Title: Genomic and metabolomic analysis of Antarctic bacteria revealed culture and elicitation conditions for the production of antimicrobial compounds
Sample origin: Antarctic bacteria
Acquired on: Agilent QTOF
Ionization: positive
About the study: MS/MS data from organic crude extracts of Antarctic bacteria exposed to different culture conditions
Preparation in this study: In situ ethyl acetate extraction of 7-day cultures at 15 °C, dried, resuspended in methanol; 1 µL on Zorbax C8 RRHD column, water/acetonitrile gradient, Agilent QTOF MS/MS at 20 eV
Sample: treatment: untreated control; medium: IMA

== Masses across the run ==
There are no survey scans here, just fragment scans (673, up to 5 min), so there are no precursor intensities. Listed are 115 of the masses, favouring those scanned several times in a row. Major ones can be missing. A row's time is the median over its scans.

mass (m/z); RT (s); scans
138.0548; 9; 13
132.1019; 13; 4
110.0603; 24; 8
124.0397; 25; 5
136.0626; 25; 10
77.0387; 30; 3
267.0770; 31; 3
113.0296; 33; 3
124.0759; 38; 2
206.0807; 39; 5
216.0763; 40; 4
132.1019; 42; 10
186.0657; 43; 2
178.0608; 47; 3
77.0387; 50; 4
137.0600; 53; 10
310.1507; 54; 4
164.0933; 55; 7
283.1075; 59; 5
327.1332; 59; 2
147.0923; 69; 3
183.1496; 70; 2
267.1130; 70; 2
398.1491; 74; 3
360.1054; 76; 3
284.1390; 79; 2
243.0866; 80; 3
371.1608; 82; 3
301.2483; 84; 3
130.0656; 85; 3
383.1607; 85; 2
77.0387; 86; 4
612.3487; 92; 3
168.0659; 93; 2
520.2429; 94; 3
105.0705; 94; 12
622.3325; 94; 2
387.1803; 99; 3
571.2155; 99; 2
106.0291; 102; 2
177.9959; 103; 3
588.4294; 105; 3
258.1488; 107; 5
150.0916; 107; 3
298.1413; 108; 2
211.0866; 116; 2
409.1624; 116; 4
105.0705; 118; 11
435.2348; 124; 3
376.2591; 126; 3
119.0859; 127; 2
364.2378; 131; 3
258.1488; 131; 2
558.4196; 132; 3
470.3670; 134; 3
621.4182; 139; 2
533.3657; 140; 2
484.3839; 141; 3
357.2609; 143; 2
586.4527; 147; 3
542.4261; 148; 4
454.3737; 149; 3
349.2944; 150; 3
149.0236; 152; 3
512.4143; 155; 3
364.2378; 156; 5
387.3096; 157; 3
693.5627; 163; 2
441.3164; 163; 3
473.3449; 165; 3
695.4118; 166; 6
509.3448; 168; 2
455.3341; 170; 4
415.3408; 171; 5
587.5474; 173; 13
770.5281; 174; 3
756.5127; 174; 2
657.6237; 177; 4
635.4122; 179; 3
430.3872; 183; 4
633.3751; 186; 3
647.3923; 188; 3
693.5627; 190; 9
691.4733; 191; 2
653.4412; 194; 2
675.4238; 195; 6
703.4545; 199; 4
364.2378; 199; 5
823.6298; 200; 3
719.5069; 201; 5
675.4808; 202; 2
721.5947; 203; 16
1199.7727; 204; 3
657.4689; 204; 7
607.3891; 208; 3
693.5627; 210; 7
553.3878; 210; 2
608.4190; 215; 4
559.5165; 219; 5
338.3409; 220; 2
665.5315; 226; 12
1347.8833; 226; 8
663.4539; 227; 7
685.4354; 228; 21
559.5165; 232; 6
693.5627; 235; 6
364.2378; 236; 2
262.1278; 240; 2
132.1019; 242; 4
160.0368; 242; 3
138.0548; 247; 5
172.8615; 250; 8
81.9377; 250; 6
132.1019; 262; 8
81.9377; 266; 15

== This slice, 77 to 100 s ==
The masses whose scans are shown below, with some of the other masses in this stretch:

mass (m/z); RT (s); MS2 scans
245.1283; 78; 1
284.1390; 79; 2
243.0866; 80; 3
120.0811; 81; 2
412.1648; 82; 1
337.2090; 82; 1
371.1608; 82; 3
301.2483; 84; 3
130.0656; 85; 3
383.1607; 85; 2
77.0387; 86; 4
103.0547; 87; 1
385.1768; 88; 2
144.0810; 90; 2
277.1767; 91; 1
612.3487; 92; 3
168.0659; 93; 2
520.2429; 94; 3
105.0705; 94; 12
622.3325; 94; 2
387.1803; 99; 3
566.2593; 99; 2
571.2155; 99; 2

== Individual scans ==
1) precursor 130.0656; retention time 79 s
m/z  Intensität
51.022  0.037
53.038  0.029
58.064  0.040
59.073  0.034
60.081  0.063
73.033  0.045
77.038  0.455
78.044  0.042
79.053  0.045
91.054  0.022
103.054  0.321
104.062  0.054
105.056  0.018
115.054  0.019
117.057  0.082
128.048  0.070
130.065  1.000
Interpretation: Composition C9H8N+; not identified further. Possibly formed in the source. (p = 1.00).
Peak assignments:
  130.065 = precursor
  103.054 = C8H7+
  91.054 = C7H7+
  77.038 = C6H5+
  53.038 = C4H5+
  51.022 = C4H3+

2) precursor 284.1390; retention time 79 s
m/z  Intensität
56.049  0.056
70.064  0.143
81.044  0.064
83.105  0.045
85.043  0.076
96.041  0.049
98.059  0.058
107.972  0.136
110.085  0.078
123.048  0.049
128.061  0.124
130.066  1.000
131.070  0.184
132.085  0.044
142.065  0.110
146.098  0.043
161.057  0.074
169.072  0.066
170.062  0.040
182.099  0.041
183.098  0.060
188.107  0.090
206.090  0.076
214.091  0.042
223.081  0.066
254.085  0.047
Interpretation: Likely cyclo(L-Trp-L-Pro), O=C1NC(Cc2c[nH]c3ccccc23)C(=O)N2CCCC12 or a close isomer (C16H17N3O2, [M+H]+). (p = 0.77).
Peak assignments:
  188.107 = C12H14NO+
  142.065 = C10H8N+
  130.066 = C9H8N+
  98.059 = C5H8NO+
  81.044 = C4H5N2+
  70.064 = C4H8N+
  56.049 = C3H6N+

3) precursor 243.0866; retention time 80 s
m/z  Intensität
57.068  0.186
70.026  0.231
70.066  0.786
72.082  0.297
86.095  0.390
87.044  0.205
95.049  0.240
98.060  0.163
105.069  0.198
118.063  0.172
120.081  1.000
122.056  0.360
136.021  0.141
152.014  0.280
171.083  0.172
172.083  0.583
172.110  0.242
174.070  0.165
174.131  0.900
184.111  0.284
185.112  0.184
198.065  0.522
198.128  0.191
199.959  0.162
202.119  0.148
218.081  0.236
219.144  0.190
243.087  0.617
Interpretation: Composition C12H11N4O2+; not identified further. This scan alone may not settle the call. Some main peaks are unassigned, so the spectrum may be mixed.

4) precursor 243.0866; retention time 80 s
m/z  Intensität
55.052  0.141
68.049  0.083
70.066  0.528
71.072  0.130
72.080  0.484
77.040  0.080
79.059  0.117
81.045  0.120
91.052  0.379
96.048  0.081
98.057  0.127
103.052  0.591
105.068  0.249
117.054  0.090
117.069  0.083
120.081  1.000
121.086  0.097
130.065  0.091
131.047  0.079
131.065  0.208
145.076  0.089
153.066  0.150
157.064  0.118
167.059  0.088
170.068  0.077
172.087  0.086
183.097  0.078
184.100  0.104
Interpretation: Ion formula probably C12H11N4O2+. This scan alone may not settle the call.

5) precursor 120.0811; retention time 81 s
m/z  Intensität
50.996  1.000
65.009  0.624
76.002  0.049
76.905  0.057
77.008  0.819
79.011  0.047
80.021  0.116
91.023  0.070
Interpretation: Ion formula probably C8H10N+. This scan alone may not settle the call. Some main peaks are unassigned, so the spectrum may be mixed.

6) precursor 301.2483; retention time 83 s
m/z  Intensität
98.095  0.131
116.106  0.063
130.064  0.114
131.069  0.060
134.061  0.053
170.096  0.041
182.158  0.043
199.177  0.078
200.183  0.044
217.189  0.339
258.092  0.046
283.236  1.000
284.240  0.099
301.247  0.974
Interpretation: Likely formula C16H32N2O3 ([M+H]+, ion C16H33N2O3+). (p = 0.91).
Peak assignments:
  301.247 = precursor
  283.236 = C16H31N2O2+
  217.189 = C11H25N2O2+
  134.061 = C8H8NO+
  131.069 = C6H11O3+
  130.064 = C9H8N+
  116.106 = C6H14NO+
  98.095 = C6H12N+

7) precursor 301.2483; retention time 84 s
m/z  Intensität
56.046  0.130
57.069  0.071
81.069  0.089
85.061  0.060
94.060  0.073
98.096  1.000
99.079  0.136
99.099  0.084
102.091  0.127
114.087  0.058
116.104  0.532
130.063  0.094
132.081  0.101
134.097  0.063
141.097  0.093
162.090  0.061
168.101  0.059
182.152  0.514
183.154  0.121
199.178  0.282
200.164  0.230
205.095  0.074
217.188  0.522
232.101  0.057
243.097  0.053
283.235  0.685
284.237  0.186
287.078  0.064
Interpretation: Likely formula C16H32N2O3 ([M+H]+, ion C16H33N2O3+). (p = 0.94).
Peak assignments:
  283.235 = C16H31N2O2+
  217.188 = C11H25N2O2+
  200.164 = C11H22NO2+
  199.178 = C11H23N2O+
  182.152 = C11H20NO+
  162.090 = C10H12NO+
  134.097 = C9H12N+
  132.081 = C9H10N+
  102.091 = C5H12NO+
  99.079 = C6H11O+
  98.096 = C6H12N+
  81.069 = C6H9+
  57.069 = C4H9+

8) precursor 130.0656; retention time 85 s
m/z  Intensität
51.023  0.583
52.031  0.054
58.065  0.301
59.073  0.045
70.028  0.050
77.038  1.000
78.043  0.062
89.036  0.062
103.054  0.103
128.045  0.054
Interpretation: Composition C9H8N+; not identified further. (p = 1.00).
Peak assignments:
  103.054 = C8H7+
  77.038 = C6H5+
  51.023 = C4H3+

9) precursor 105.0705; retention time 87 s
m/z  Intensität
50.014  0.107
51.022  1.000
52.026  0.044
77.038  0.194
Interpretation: Composition C8H9+; not identified further. (p = 1.00).
Peak assignments:
  77.038 = C6H5+
  51.022 = C4H3+

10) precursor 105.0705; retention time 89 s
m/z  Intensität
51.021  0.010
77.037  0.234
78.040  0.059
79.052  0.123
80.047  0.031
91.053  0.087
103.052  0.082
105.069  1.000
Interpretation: Composition C8H9+; not identified further. This scan alone may not settle the call. (p = 0.95).
Peak assignments:
  105.069 = precursor
  91.053 = C7H7+
  77.037 = C6H5+

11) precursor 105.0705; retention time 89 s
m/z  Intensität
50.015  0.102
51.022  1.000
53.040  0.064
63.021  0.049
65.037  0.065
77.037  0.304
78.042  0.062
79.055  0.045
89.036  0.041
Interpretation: Composition C8H9+; not identified further. (p = 1.00).
Peak assignments:
  79.055 = C6H7+
  77.037 = C6H5+
  65.037 = C5H5+
  53.040 = C4H5+
  51.022 = C4H3+

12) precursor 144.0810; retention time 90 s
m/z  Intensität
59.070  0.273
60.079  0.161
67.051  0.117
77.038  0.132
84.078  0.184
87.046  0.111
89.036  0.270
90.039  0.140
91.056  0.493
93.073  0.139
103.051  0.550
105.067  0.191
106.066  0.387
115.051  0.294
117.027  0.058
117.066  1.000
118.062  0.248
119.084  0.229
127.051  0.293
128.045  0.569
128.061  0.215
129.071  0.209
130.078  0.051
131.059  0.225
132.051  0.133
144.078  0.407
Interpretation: Ion formula probably C10H10N+. Some main peaks are unassigned, so the spectrum may be mixed.

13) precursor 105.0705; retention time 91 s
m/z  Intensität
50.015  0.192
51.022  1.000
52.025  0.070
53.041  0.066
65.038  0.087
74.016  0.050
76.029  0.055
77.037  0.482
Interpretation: Composition C8H9+; not identified further. (p = 1.00).
Peak assignments:
  77.037 = C6H5+
  65.038 = C5H5+
  51.022 = C4H3+

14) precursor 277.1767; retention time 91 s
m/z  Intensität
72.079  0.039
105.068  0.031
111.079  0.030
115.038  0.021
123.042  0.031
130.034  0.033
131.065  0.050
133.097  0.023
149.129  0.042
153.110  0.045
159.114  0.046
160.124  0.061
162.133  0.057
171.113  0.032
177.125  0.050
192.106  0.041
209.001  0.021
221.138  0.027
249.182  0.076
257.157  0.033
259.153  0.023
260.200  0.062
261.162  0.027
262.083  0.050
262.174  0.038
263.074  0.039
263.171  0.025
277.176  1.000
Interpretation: Mass differences fit CO to 249.182. Small ions: 72.079 C4H10N+.

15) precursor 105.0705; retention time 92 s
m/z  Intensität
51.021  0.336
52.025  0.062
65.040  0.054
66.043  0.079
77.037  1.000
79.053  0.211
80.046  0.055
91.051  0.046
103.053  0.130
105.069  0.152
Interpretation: Composition C8H9+; not identified further. This scan alone may not settle the call. Some main peaks are unassigned, so the spectrum may be mixed.

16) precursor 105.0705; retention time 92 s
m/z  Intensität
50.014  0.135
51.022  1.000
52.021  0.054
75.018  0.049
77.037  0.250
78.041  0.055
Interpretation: Composition C8H9+; not identified further. This scan alone may not settle the call. (p = 0.98).
Peak assignments:
  77.037 = C6H5+
  51.022 = C4H3+

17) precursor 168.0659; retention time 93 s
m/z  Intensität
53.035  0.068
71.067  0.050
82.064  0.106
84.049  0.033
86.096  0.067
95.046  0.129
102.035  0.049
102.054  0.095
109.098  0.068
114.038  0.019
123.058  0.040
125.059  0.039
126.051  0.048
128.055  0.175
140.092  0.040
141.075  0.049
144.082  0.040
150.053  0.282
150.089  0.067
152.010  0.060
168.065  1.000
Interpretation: Composition C8H10NO3+; not identified further. This scan alone may not settle the call.

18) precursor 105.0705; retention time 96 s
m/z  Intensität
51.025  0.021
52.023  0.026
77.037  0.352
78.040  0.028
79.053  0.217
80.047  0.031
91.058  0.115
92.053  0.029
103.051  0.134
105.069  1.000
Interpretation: Composition C8H9+; not identified further. This scan alone may not settle the call. (p = 0.98).
Peak assignments:
  105.069 = precursor
  79.053 = C6H7+
  77.037 = C6H5+

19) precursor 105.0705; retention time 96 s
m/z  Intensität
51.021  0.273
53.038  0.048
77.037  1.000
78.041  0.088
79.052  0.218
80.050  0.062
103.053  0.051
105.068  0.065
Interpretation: Composition C8H9+; not identified further. (p = 1.00).
Peak assignments:
  77.037 = C6H5+
  53.038 = C4H5+
  51.021 = C4H3+

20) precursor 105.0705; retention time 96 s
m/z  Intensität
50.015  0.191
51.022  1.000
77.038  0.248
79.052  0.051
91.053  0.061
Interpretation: Composition C8H9+; not identified further. This scan alone may not settle the call. (p = 0.95).
Peak assignments:
  91.053 = C7H7+
  77.038 = C6H5+
  51.022 = C4H3+

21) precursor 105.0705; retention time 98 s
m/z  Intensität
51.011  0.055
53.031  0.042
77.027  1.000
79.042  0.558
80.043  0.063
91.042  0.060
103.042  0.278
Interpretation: Ion formula probably C8H9+. This scan alone may not settle the call.

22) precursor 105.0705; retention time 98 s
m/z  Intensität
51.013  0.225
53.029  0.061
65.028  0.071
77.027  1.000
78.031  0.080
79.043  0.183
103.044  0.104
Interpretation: Ion formula probably C8H9+. This scan alone may not settle the call. Some main peaks are unassigned, so the spectrum may be mixed.

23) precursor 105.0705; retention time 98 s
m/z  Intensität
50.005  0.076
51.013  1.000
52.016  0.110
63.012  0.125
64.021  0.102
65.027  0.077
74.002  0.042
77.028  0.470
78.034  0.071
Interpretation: Ion formula probably C8H9+. Some main peaks are unassigned, so the spectrum may be mixed.

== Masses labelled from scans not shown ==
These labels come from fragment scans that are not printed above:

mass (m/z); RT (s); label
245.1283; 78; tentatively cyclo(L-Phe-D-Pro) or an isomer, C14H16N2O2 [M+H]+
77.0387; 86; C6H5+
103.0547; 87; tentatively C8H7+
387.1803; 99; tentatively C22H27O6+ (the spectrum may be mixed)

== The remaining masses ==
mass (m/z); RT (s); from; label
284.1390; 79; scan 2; likely cyclo(L-Trp-L-Pro) or an isomer, C16H17N3O2 [M+H]+
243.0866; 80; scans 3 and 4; probably C12H11N4O2+ (the spectrum may be mixed)
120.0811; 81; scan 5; tentatively C8H10N+ (the spectrum may be mixed)
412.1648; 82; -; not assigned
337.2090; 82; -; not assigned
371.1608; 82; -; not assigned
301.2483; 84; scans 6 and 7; probably C16H32N2O3 [M+H]+
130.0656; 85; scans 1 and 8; C9H8N+
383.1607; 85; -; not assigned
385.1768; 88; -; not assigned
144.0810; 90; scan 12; tentatively C10H10N+ (the spectrum may be mixed)
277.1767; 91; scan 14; not assigned
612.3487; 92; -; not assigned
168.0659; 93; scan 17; probably C8H10NO3+
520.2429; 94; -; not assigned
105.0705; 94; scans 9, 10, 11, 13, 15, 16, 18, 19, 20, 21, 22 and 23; C8H9+
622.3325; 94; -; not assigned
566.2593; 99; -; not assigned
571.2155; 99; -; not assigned